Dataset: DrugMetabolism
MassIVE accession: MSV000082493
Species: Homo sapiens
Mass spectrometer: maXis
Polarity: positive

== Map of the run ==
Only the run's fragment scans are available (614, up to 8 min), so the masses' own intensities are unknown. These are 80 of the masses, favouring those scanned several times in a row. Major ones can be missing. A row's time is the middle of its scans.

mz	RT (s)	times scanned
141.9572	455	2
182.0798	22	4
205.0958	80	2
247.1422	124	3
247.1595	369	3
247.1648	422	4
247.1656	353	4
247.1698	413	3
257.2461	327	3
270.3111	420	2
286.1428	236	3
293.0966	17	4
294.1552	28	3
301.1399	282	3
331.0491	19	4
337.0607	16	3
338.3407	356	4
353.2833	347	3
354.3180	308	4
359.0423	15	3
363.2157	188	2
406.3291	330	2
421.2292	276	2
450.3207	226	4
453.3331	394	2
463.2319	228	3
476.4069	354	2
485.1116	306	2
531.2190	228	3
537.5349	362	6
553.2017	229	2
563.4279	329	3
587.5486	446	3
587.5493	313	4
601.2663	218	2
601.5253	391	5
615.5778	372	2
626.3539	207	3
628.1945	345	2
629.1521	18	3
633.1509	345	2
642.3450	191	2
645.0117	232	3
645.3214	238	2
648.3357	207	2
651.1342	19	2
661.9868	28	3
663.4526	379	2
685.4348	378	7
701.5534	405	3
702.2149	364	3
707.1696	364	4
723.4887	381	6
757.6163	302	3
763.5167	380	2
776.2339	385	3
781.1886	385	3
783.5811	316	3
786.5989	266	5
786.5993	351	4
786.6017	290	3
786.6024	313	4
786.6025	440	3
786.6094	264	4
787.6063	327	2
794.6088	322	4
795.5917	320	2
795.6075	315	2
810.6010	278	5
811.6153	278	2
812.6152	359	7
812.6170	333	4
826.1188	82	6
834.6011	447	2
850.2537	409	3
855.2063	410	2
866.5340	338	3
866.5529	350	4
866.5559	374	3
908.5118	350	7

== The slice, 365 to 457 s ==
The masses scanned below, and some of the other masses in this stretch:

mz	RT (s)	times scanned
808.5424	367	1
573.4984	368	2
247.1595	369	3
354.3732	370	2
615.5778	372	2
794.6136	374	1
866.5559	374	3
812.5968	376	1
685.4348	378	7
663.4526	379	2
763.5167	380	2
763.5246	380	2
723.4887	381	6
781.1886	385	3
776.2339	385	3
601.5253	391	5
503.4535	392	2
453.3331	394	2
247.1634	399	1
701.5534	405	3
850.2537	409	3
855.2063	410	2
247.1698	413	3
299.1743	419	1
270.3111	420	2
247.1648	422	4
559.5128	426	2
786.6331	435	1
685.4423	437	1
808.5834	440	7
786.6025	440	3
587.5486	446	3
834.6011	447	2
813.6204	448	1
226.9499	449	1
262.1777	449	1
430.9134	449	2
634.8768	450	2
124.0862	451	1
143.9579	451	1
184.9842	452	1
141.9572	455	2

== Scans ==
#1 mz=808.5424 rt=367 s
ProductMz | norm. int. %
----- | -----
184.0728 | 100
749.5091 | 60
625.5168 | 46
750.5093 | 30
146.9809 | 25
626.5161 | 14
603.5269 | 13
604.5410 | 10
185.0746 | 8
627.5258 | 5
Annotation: Best ion formula, uncertain: C45H79NO9P+.
Annotated peaks:
- m/z 750.5093 C42H73NO8P+ (C3H6O lost)
- m/z 749.5091 C43H74O8P+ (C2H5NO lost)
- m/z 184.0728 C5H15NO4P+

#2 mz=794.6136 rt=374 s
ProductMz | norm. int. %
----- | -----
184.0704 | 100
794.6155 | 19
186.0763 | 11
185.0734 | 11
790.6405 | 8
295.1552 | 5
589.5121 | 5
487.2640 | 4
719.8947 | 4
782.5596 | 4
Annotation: Best ion formula, uncertain: C46H85NO7P+. This scan alone may not settle the call.

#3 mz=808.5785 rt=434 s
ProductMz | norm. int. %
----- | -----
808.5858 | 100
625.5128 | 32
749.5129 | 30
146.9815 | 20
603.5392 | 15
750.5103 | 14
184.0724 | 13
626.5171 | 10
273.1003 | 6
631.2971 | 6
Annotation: Tentatively the lipid PC 36:2 (C44H84NO8P, [M+Na]+).
Annotated peaks:
- m/z 808.5858 C44H84NNaO8P+ (precursor)
- m/z 749.5129 C41H75NaO8P+ (C3H9N lost)
- m/z 146.9815 C2H5NaO4P+

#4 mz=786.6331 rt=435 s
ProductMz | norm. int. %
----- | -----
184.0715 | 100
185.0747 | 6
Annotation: Best ion formula, uncertain: C45H89NO7P+.
Annotated peaks:
- m/z 184.0715 C5H15NO4P+

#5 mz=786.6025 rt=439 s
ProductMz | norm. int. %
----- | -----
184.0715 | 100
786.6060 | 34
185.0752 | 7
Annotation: Elutes with scan 3, and the two masses fit one molecule, C44H84NO8P, as [M+Na]+ there and [M+H]+ here. Lipid: PC 36:2 (C44H84NO8P, [M+H]+).
Annotated peaks:
- m/z 786.6060 C44H85NO8P+ (precursor)
- m/z 184.0715 C5H15NO4P+

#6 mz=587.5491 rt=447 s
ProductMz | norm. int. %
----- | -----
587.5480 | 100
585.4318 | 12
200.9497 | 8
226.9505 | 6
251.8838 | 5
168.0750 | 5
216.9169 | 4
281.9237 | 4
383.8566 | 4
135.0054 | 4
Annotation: Ion formula C36H72N2NaO2+; adduct and structure open. This ion alone may not settle the call.

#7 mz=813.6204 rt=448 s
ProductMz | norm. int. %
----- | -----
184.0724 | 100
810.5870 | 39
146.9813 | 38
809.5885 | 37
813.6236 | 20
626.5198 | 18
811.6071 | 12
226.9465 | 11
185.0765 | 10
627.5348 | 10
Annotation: Best ion formula, uncertain: C46H87NO8P+. What was isolated is the M+1 isotope of that ion.

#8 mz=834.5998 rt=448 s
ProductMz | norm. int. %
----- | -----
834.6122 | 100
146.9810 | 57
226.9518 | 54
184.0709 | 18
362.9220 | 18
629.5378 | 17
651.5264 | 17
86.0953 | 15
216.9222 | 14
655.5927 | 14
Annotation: Ion formula C48H85NO8P+; adduct and structure open. This scan alone may not settle the call.

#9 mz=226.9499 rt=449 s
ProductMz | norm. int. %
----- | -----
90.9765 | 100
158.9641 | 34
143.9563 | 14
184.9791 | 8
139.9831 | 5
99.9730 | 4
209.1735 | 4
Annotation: Likely salt cluster ion.

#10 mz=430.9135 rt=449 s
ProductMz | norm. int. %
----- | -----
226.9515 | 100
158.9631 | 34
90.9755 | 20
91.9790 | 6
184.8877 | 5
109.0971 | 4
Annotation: Likely salt cluster ion.

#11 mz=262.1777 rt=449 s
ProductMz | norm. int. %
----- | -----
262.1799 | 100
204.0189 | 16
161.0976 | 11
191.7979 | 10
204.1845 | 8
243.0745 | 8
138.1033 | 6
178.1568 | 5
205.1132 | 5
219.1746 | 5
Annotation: Best ion formula, uncertain: C16H24NO2+. This scan alone may not settle the call.

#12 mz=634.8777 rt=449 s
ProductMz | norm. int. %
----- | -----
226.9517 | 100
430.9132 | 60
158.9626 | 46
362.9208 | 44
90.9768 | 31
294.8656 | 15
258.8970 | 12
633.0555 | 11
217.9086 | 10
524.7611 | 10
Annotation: Likely salt cluster ion.

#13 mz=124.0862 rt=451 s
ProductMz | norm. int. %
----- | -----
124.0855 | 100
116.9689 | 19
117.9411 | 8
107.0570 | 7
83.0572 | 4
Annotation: Best ion formula, uncertain: C6H10N3+.

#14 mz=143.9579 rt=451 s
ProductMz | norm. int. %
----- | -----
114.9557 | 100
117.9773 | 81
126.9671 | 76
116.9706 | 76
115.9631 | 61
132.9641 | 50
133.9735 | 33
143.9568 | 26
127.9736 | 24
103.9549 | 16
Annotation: Likely inorganic or metal-containing ion.

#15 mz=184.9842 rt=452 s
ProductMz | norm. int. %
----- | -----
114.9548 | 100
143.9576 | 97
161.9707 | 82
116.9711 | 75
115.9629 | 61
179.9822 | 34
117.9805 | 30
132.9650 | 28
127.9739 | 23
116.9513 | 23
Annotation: Likely inorganic or metal-containing ion.

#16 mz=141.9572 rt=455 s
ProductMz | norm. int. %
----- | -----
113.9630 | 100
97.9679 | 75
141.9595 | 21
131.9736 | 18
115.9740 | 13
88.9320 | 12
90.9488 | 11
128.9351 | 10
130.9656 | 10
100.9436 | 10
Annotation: Likely inorganic or metal-containing ion.

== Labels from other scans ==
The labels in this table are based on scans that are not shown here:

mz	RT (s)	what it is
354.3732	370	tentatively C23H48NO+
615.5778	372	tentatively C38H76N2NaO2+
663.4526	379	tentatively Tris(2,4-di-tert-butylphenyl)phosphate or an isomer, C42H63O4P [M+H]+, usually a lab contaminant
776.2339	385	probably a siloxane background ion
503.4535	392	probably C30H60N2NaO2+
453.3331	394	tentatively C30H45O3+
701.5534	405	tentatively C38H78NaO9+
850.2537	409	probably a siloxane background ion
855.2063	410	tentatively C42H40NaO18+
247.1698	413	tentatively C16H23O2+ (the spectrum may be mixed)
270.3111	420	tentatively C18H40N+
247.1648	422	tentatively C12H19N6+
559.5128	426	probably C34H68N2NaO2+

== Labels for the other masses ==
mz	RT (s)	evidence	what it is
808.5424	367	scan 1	tentatively C45H79NO9P+
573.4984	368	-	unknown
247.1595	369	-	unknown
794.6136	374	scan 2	tentatively C46H85NO7P+
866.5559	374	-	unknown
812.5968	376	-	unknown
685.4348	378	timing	probably [M+Na]+ of the molecule that gives 663.4526 (tentatively Tris(2,4-di-tert-butylphenyl)phosphate or an isomer), usually a lab contaminant
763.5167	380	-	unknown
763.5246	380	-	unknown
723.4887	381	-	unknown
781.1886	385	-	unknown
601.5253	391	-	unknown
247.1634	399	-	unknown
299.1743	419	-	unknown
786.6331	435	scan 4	tentatively C45H89NO7P+
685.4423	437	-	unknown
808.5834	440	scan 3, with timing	probably [M+Na]+ of the molecule that gives 786.6025 (PC 36:2)
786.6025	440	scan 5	PC 36:2, C44H84NO8P [M+H]+
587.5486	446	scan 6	probably C36H72N2NaO2+
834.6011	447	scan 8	probably C48H85NO8P+
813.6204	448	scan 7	perhaps an isotope peak of C46H87NO8P+
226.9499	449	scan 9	probably a salt cluster ion
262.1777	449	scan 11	tentatively C16H24NO2+
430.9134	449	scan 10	probably a salt cluster ion
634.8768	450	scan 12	probably a salt cluster ion
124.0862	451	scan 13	tentatively C6H10N3+
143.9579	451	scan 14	probably an inorganic or metal-containing ion
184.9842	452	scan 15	probably an inorganic or metal-containing ion
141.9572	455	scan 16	probably an inorganic or metal-containing ion

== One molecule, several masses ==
- At 379 s, 2 masses probably come from one molecule, tentatively Tris(2,4-di-tert-butylphenyl)phosphate or an isomer (C42H63O4P), usually a lab contaminant: 663.4526 [M+H]+ and 685.4348 [M+Na]+.
- At 440 s, 2 masses probably come from one molecule, PC 36:2 (C44H84NO8P): 786.6025 [M+H]+ and 808.5834 [M+Na]+.